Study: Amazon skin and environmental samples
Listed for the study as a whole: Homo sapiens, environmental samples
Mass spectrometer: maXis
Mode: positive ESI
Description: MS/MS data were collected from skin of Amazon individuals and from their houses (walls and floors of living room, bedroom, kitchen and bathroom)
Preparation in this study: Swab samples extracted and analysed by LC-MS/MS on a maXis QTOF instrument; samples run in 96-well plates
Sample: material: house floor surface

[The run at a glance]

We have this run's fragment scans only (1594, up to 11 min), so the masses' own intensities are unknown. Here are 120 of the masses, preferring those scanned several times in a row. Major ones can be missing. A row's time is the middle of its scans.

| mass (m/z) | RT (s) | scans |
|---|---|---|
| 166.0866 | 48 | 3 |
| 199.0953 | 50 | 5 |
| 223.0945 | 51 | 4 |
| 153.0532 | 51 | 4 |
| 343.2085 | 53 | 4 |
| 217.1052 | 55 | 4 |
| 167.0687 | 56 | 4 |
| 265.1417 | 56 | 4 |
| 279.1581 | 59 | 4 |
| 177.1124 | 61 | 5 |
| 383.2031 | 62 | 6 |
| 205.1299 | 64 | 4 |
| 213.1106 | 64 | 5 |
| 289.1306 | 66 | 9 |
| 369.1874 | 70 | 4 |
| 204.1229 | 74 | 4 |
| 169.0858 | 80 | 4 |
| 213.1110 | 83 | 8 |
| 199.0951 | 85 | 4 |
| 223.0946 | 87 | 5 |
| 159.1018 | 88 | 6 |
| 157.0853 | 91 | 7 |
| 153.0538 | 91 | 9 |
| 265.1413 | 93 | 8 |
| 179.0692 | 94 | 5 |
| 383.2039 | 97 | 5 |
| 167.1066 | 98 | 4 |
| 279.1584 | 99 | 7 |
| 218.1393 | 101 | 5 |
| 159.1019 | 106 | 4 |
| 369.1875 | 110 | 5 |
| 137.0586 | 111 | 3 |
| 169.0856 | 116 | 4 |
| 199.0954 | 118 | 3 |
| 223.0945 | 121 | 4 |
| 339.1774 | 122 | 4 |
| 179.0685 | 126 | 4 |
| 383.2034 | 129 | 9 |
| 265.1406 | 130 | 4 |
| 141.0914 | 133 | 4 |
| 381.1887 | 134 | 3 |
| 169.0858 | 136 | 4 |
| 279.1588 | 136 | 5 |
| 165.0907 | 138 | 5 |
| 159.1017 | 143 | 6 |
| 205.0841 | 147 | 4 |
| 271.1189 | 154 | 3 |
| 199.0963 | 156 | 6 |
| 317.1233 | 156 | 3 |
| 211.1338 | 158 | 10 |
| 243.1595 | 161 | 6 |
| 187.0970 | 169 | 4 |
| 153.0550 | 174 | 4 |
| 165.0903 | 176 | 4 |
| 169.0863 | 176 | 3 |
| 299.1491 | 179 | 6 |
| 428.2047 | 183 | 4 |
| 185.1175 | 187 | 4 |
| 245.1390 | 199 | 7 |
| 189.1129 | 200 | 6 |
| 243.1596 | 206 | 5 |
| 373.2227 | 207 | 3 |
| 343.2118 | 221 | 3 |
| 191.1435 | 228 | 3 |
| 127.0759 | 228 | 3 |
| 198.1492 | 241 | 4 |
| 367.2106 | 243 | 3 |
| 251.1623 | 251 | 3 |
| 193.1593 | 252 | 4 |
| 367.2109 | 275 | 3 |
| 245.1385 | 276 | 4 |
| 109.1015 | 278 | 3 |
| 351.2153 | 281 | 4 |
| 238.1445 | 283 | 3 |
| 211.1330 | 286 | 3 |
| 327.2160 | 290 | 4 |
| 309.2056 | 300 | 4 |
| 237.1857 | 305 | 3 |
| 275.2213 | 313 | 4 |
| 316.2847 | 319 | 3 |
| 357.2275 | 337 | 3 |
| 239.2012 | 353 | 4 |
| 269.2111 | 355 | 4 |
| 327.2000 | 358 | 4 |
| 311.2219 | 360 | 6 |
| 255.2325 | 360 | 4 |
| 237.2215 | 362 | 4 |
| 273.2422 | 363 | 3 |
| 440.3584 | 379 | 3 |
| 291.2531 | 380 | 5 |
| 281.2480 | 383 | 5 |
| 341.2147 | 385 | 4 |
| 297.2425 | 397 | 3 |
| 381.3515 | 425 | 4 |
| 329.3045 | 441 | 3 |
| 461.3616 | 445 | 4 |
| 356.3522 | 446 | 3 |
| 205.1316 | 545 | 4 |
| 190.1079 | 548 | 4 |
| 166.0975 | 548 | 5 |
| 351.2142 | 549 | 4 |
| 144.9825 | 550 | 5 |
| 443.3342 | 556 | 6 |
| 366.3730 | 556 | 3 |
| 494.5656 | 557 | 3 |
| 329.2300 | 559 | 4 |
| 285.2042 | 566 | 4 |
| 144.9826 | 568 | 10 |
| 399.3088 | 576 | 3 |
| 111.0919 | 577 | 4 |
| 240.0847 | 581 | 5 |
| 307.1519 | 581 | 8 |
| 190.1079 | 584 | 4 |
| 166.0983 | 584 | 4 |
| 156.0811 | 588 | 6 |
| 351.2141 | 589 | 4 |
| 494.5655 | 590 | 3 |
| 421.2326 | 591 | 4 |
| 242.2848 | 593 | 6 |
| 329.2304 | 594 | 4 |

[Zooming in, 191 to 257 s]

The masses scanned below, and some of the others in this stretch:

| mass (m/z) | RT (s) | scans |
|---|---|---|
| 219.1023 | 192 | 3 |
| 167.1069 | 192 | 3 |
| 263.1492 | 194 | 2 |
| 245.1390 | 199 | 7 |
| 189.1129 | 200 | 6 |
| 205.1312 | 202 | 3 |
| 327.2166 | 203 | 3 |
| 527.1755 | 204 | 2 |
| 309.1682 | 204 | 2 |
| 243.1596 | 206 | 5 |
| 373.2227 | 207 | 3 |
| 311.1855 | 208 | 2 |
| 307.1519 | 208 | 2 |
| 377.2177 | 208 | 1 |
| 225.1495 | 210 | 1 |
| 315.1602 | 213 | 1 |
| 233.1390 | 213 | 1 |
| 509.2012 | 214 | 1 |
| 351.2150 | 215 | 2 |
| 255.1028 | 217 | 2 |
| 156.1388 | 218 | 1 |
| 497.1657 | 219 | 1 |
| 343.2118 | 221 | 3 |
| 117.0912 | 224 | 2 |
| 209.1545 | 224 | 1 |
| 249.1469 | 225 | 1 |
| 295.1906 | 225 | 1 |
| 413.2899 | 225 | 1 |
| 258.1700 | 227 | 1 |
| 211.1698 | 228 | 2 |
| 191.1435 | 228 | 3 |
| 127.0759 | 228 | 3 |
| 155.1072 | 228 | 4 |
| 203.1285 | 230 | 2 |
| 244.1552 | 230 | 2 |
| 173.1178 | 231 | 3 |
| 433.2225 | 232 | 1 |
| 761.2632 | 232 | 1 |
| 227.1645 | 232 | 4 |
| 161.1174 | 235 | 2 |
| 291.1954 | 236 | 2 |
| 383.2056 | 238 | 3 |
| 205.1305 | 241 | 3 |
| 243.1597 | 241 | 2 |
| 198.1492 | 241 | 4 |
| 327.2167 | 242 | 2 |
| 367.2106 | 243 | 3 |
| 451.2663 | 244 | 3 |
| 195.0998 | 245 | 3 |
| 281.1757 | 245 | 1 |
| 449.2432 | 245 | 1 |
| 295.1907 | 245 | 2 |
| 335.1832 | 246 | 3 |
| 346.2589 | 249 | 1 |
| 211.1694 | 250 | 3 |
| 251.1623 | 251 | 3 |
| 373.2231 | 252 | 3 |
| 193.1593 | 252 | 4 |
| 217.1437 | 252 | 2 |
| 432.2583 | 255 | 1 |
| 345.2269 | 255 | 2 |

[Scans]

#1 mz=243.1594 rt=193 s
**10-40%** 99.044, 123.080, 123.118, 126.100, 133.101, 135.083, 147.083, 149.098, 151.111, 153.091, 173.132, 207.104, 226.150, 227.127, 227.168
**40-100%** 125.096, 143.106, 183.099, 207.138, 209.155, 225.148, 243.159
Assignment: Composition C13H23O4+; not identified further.
Assigned peaks:
  99.044 C5H7O2+
  123.080 C8H11O+
  125.096 C8H13O+
  133.101 C10H13+
  143.106 C8H15O2+
  151.111 C10H15O+
  153.091 C9H13O2+
  207.138 C13H19O2+
  225.148 C13H21O3+
  227.127 C12H19O4+
  243.159 precursor

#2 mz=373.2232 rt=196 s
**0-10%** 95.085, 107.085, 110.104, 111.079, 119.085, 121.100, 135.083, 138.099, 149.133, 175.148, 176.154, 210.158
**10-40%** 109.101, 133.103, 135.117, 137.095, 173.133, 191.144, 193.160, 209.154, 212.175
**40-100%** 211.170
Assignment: Likely formula C19H32O7 ([M+H]+, ion C19H33O7+).
Assigned peaks:
  95.085 C7H11+
  107.085 C8H11+
  109.101 C8H13+
  111.079 C7H11O+
  119.085 C9H11+
  121.100 C9H13+
  135.117 C10H15+
  137.095 C9H13O+
  149.133 C11H17+
  173.133 C13H17+
  175.148 C13H19+
  191.144 C13H19O+
  193.160 C13H21O+
  209.154 C13H21O2+
  211.170 C13H23O2+

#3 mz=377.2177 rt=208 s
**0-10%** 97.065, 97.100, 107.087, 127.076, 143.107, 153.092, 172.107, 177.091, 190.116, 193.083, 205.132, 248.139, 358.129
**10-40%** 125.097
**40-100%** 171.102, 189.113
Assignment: Composition C18H33O8+; not identified further. Class: Fatty Acyls.
Assigned peaks:
  97.100 C7H13+
  125.097 C8H13O+
  171.102 C9H15O3+
  189.113 C9H17O4+

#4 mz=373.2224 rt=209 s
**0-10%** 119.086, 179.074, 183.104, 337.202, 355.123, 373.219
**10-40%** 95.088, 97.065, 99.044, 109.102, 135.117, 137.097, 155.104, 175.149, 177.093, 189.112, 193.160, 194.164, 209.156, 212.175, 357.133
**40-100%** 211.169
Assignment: Likely formula C19H32O7 ([M+H]+, ion C19H33O7+).
Assigned peaks:
  97.065 C6H9O+
  99.044 C5H7O2+
  119.086 C9H11+
  135.117 C10H15+
  137.097 C9H13O+
  175.149 C13H19+
  189.112 C9H17O4+
  193.160 C13H21O+
  211.169 C13H23O2+
  337.202 C19H29O5+
  373.219 precursor

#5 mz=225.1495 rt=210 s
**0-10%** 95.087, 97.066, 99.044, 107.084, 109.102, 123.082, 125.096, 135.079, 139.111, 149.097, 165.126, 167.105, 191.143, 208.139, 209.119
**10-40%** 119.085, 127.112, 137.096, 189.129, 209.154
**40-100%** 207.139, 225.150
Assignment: Composition C13H21O3+; not identified further.
Assigned peaks:
  99.044 C5H7O2+
  109.102 C8H13+
  119.085 C9H11+
  125.096 C8H13O+
  127.112 C8H15O+
  137.096 C9H13O+
  139.111 C9H15O+
  149.097 C10H13O+
  189.129 C13H17O+
  207.139 C13H19O2+
  225.150 precursor

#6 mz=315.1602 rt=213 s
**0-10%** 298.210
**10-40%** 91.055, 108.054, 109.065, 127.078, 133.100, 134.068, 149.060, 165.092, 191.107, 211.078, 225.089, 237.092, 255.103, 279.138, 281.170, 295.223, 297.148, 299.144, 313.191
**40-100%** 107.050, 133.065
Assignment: Composition C19H23O4+; not identified further.
Assigned peaks:
  91.055 C7H7+
  107.050 C7H7O+
  109.065 C7H9O+
  133.065 C9H9O+
  149.060 C9H9O2+
  165.092 C10H13O2+
  191.107 C12H15O2+
  237.092 C16H13O2+
  255.103 C16H15O3+
  279.138 C19H19O2+
  297.148 C19H21O3+

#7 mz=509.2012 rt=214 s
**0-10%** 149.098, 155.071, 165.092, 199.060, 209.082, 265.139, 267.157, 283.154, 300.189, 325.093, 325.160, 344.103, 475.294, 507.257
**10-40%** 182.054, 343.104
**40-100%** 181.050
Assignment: Likely formula C25H32O11 ([M+H]+, ion C25H33O11+).
Assigned peaks:
  181.050 C9H9O4+
  199.060 C9H11O5+
  283.154 C15H23O5+
  325.093 C15H17O8+
  343.104 C15H19O9+

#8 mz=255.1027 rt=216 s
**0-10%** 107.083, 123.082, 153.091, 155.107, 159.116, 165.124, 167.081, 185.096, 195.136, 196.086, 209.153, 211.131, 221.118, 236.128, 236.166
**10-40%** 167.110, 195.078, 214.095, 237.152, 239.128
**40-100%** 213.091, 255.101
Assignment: Ion formula probably C16H15O3+.
Assigned peaks:
  185.096 C13H13O+
  213.091 C14H13O2+
  255.101 precursor

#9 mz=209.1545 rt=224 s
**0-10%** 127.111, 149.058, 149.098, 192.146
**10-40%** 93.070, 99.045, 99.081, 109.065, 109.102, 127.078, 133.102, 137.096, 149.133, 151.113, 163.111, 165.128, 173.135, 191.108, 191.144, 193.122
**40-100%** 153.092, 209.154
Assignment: Composition C13H21O2+; not identified further.
Assigned peaks:
  93.070 C7H9+
  99.045 C5H7O2+
  99.081 C6H11O+
  109.065 C7H9O+
  109.102 C8H13+
  127.111 C8H15O+
  133.102 C10H13+
  137.096 C9H13O+
  149.133 C11H17+
  151.113 C10H15O+
  153.092 C9H13O2+
  163.111 C11H15O+
  165.128 C11H17O+
  191.144 C13H19O+
  193.122 C12H17O2+
  209.154 precursor

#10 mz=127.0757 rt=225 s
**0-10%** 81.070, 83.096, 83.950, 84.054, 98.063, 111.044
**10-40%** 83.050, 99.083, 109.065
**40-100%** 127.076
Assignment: Composition C7H11O2+; not identified further.
Assigned peaks:
  81.070 C6H9+
  83.050 C5H7O+
  109.065 C7H9O+
  111.044 C6H7O2+
  127.076 precursor

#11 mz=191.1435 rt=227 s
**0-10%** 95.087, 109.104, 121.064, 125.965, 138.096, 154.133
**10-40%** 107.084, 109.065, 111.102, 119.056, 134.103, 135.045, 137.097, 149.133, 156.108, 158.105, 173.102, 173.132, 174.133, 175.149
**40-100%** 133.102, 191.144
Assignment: Composition C13H19O+; not identified further.
Assigned peaks:
  109.065 C7H9O+
  121.064 C8H9O+
  133.102 C10H13+
  149.133 C11H17+
  173.132 C13H17+
  191.144 precursor
Chance of each structure for C13H18O [M+H]+:
  Megastigmatrienone, C=CC=CC1C(C)=CC(=O)CC1(C)C: 0.07
  4-(2,4,4-trimethylcyclohexa-1,5-dien-1-yl)but-3-en-2-one, CC(=O)C=CC1=C(C)CC(C)(C)C=C1: 0.05
  none of these: 0.88

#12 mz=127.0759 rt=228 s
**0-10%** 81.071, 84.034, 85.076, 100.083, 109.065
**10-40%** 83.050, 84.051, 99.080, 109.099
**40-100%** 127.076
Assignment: Composition C7H11O2+; not identified further.
Assigned peaks:
  81.071 C6H9+
  83.050 C5H7O+
  99.080 C6H11O+
  109.065 C7H9O+
  127.076 precursor
Chance of each structure for C7H10O2 [M+H]+:
  5-methyl-3-oxohex-4-enal, CC(C)=CC(=O)CC=O: 0.16
  ethenyl 3-methylbut-2-enoate, C=COC(=O)C=C(C)C: 0.08
  none of these: 0.76

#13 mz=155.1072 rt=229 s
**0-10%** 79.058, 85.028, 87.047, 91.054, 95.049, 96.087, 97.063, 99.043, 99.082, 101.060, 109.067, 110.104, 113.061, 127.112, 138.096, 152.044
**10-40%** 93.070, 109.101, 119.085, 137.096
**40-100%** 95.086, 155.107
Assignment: Composition C9H15O2+; not identified further.
Assigned peaks:
  85.028 C4H5O2+
  91.054 C7H7+
  93.070 C7H9+
  95.049 C6H7O+
  95.086 C7H11+
  101.060 C5H9O2+
  109.101 C8H13+
  119.085 C9H11+
  127.112 C8H15O+
  137.096 C9H13O+
  155.107 precursor

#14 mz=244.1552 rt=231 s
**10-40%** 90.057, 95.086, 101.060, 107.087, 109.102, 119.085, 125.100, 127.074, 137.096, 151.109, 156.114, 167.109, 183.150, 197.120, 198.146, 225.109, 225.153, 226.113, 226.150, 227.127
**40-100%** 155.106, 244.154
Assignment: Composition C12H22NO4+; not identified further.
Assigned peaks:
  95.086 C7H11+
  101.060 C5H9O2+
  109.102 C8H13+
  119.085 C9H11+
  137.096 C9H13O+
  155.106 C9H15O2+
  227.127 C12H19O4+
  244.154 precursor

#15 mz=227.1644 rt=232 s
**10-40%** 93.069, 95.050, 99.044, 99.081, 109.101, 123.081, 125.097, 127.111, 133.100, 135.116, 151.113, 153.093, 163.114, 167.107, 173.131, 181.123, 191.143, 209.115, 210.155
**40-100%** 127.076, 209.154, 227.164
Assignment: Composition C13H23O3+; not identified further.
Assigned peaks:
  93.069 C7H9+
  99.044 C5H7O2+
  99.081 C6H11O+
  109.101 C8H13+
  123.081 C8H11O+
  125.097 C8H13O+
  127.076 C7H11O2+
  127.111 C8H15O+
  135.116 C10H15+
  167.107 C10H15O2+
  181.123 C11H17O2+
  191.143 C13H19O+
  209.154 C13H21O2+
  227.164 precursor

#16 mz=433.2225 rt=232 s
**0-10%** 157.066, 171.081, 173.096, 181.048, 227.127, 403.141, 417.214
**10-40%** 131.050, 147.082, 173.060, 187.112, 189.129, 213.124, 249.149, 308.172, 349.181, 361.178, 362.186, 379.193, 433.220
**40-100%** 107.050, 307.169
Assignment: Likely formula C24H32O7 ([M+H]+, ion C24H33O7+).
Assigned peaks:
  107.050 C7H7O+
  131.050 C9H7O+
  171.081 C12H11O+
  173.060 C11H9O2+
  173.096 C12H13O+
  187.112 C13H15O+
  227.127 C12H19O4+
  249.149 C15H21O3+
  307.169 C21H23O2+
  349.181 C23H25O3+
  361.178 C24H25O3+
  362.186 C24H26O3+•
  379.193 C24H27O4+
  433.220 precursor

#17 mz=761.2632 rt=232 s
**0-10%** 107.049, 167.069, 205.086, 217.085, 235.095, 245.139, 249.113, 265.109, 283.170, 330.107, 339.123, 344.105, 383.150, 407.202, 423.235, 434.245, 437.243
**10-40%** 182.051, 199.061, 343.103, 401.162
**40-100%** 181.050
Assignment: Likely formula C37H44O17 ([M+H]+, ion C37H45O17+). Class: Lignan glycosides.
Assigned peaks:
  167.069 C9H11O3+
  181.050 C9H9O4+
  199.061 C9H11O5+
  205.086 C12H13O3+
  217.085 C13H13O3+
  245.139 C12H21O5+
  265.109 C14H17O5+
  343.103 C15H19O9+
  383.150 C22H23O6+
  407.202 C29H27O2+
Chance of each structure for C37H44O17 [M+H]+:
  COc1cc(C(=O)OCC2OC(Oc3c(OC)cc(C4OCC5C(c6cc(OC)c(O)c(OC)c6)OCC45)cc3OC)C(O)C(O)C2O)cc(OC)c1O (in silico): 0.21
  none of these: 0.79

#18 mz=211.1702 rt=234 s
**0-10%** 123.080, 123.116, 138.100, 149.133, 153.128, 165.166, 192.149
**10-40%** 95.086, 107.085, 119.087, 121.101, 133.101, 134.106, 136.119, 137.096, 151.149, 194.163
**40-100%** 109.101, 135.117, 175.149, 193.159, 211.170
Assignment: Composition C13H23O2+; not identified further.
Assigned peaks:
  95.086 C7H11+
  107.085 C8H11+
  109.101 C8H13+
  121.101 C9H13+
  123.080 C8H11O+
  123.116 C9H15+
  133.101 C10H13+
  135.117 C10H15+
  137.096 C9H13O+
  149.133 C11H17+
  151.149 C11H19+
  153.128 C10H17O+
  175.149 C13H19+
  193.159 C13H21O+
  211.170 precursor

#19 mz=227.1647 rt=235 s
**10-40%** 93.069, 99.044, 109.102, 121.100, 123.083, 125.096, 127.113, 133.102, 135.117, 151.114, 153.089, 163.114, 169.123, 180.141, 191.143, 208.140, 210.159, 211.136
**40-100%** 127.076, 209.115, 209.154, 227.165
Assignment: Composition C13H23O3+; not identified further.
Assigned peaks:
  93.069 C7H9+
  99.044 C5H7O2+
  109.102 C8H13+
  121.100 C9H13+
  125.096 C8H13O+
  127.076 C7H11O2+
  127.113 C8H15O+
  133.102 C10H13+
  135.117 C10H15+
  169.123 C10H17O2+
  191.143 C13H19O+
  209.154 C13H21O2+
  227.165 precursor

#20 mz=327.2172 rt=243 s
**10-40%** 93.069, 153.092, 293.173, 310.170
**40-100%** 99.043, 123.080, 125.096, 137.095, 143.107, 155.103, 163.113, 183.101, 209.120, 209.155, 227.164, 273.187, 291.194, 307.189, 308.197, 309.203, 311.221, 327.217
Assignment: Ion formula probably C18H31O5+.
Assigned peaks:
  99.043 C5H7O2+
  123.080 C8H11O+
  125.096 C8H13O+
  137.095 C9H13O+
  143.107 C8H15O2+
  163.113 C11H15O+
  183.101 C10H15O3+
  209.155 C13H21O2+
  227.164 C13H23O3+
  291.194 C18H27O3+
  293.173 C17H25O4+
  308.197 C18H28O4+•
  327.217 precursor

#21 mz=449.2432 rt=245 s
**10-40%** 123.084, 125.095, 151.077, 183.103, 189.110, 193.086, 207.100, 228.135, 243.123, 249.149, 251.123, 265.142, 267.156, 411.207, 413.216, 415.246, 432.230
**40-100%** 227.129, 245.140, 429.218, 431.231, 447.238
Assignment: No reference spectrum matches. Tentative formulas, best first: C19H37N4O6S+, score 0.09. Neutral losses: H2O to 431.231.

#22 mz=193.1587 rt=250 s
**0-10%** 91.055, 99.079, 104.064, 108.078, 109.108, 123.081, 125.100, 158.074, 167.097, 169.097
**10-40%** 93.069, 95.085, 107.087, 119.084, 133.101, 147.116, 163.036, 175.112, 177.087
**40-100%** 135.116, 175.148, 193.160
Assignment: Composition C13H21O+; not identified further.
Assigned peaks:
  91.055 C7H7+
  93.069 C7H9+
  95.085 C7H11+
  123.081 C8H11O+
  133.101 C10H13+
  135.116 C10H15+
  175.148 C13H19+
  193.160 precursor
Chance of each structure for C13H20O [M+H]+:
  beta-ionone, CC(=O)C=CC1=C(C)CCCC1(C)C: 0.15
  Ionone, CC(=O)C=CC1C(C)=CCCC1(C)C: 0.13
  pseudoionone, CC(=O)C=CC=C(C)CCC=C(C)C: 0.06
  Edulan II, CC1CC=C2C(C)(C)CC=CC2(C)O1: 0.05
  4-(2,2,6-trimethylcyclohexylidene)but-3-en-2-one, CC(=O)C=C=C1C(C)CCCC1(C)C: 0.04
  none of these: 0.57

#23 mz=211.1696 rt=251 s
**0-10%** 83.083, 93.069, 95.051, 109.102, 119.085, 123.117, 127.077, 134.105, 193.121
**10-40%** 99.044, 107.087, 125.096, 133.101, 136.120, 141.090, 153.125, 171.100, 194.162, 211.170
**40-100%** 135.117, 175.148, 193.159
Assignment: Likely formula C13H22O2 ([M+H]+, ion C13H23O2+).
Assigned peaks:
  99.044 C5H7O2+
  109.102 C8H13+
  123.117 C9H15+
  125.096 C8H13O+
  133.101 C10H13+
  135.117 C10H15+
  141.090 C8H13O2+
  175.148 C13H19+
  193.159 C13H21O+
  211.170 precursor

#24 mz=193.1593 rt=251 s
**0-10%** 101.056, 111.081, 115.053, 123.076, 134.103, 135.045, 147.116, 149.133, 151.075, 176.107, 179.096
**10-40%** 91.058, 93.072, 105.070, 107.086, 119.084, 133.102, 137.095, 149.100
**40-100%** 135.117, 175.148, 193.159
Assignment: Appears at about the same time as scan 23, and together they fit one molecule, C13H22O2, as [M+H]+ there and [M+H-H2O]+ here. The ion is then C13H21O+.
Assigned peaks:
  105.070 C8H9+
  107.086 C8H11+
  111.081 C7H11O+
  133.102 C10H13+
  135.117 C10H15+
  147.116 C11H15+
  149.133 C11H17+
  175.148 C13H19+
  193.159 precursor
Chance of each structure for C13H20O [M+H]+:
  Ionone, CC(=O)C=CC1C(C)=CCCC1(C)C: 0.23
  beta-ionone, CC(=O)C=CC1=C(C)CCCC1(C)C: 0.17
  pseudoionone, CC(=O)C=CC=C(C)CCC=C(C)C: 0.09
  CC(=O)CCC1=C(C)C=CCC1(C)C: 0.06
  none of these: 0.45

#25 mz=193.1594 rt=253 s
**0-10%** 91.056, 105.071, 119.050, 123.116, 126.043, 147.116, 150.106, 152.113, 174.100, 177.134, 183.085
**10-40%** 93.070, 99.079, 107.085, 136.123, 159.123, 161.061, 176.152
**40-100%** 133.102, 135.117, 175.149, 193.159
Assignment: Appears at about the same time as scan 23, and together they fit one molecule, C13H22O2, as [M+H]+ there and [M+H-H2O]+ here. The ion is then C13H21O+.
Assigned peaks:
  93.070 C7H9+
  107.085 C8H11+
  123.116 C9H15+
  133.102 C10H13+
  135.117 C10H15+
  175.149 C13H19+
  193.159 precursor
Chance of each structure for C13H20O [M+H]+:
  Ionone, CC(=O)C=CC1C(C)=CCCC1(C)C: 0.09
  beta-ionone, CC(=O)C=CC1=C(C)CCCC1(C)C: 0.09
  Edulan II, CC1CC=C2C(C)(C)CC=CC2(C)O1: 0.07
  CC(=O)CCC1=C(C)C=CCC1(C)C: 0.04
  Isospirene, CC1=CCC(C)C(C)C12C=CC(C)O2: 0.03
  none of these: 0.68

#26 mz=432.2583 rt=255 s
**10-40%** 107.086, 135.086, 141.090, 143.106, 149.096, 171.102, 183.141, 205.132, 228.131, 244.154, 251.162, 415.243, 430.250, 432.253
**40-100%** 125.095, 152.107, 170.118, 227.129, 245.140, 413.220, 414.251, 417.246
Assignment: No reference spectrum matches. Tentative formulas, best first: C21H38NO8+, score 0.83. Top candidate: [M+H]+ of C21H37NO8. If C21H38NO8+: assigned ions: 414.251 C21H36NO7+, 245.140 C12H21O5+, 244.154 C12H22NO4+, 227.129 C12H19O4+, 171.102 C9H15O3+, 170.118 C9H16NO2+, 152.107 C9H14NO+, 149.096 C10H13O+, 143.106 C8H15O2+, 125.095 C8H13O+, 107.086 C8H11+.

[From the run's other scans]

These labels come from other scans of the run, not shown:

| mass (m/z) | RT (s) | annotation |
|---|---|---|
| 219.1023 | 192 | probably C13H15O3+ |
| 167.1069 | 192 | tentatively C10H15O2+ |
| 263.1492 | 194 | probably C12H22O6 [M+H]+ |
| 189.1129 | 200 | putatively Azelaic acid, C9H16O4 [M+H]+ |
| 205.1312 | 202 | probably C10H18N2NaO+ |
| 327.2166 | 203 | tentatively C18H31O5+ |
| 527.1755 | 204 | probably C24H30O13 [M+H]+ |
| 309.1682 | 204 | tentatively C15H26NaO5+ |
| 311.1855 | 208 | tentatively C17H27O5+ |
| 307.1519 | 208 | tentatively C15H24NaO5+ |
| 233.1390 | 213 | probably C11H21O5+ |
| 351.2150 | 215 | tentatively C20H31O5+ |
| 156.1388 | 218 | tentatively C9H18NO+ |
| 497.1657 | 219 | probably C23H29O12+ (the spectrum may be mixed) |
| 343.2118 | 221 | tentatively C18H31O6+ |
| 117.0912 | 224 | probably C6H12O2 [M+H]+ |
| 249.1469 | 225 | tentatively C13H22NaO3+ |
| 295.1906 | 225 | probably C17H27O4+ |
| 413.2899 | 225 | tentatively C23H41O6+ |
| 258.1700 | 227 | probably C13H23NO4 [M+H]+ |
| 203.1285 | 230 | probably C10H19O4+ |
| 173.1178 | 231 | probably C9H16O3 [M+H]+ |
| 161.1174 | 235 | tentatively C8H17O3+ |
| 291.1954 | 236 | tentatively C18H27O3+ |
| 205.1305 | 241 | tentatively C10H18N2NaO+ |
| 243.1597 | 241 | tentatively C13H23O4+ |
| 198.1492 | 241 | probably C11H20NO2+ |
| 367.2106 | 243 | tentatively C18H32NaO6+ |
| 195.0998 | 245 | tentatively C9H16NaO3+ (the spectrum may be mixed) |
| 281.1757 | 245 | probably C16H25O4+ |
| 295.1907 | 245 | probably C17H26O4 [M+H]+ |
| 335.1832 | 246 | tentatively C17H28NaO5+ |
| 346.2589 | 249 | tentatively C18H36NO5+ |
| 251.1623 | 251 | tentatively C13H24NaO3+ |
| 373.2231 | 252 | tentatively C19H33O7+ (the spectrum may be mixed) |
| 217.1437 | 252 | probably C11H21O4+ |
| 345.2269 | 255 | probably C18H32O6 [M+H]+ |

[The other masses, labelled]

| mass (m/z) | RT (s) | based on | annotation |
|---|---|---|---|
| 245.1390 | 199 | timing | probably [M+H-H2O]+ of the molecule that gives 263.1492 (C12H22O6) |
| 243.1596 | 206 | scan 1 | C13H23O4+ |
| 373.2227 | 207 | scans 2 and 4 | probably C19H32O7 [M+H]+ |
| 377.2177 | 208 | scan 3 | C18H33O8+ |
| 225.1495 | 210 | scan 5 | C13H21O3+ |
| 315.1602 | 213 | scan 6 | C19H23O4+ |
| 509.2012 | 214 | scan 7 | probably C25H32O11 [M+H]+ |
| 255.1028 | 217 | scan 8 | tentatively C16H15O3+ |
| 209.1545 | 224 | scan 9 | C13H21O2+ |
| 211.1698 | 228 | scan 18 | C13H23O2+ |
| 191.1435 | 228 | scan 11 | C13H19O+ |
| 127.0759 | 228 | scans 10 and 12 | C7H11O2+ |
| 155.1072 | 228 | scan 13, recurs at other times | C9H15O2+ (perhaps background, or a peak's tail) |
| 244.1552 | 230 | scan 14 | C12H22NO4+ |
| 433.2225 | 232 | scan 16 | probably C24H32O7 [M+H]+ |
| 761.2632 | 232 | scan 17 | probably C37H44O17 [M+H]+ |
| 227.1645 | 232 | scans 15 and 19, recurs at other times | C13H23O3+ (perhaps background, or a peak's tail) |
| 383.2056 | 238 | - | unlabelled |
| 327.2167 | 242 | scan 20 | tentatively C18H31O5+ |
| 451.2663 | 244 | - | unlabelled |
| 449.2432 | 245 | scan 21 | unlabelled |
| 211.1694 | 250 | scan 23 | probably C13H22O2 [M+H]+ |
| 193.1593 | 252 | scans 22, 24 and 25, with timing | probably [M+H-H2O]+ of the molecule that gives 211.1694 (C13H22O2) |
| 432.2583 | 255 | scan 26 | unlabelled |

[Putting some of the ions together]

- At 194 s, 2 masses probably come from one molecule, C12H22O6: 263.1492 [M+H]+ and 245.1390 [M+H-H2O]+.
- At 250 s, 2 masses probably come from one molecule, C13H22O2: 211.1694 [M+H]+ and 193.1593 [M+H-H2O]+.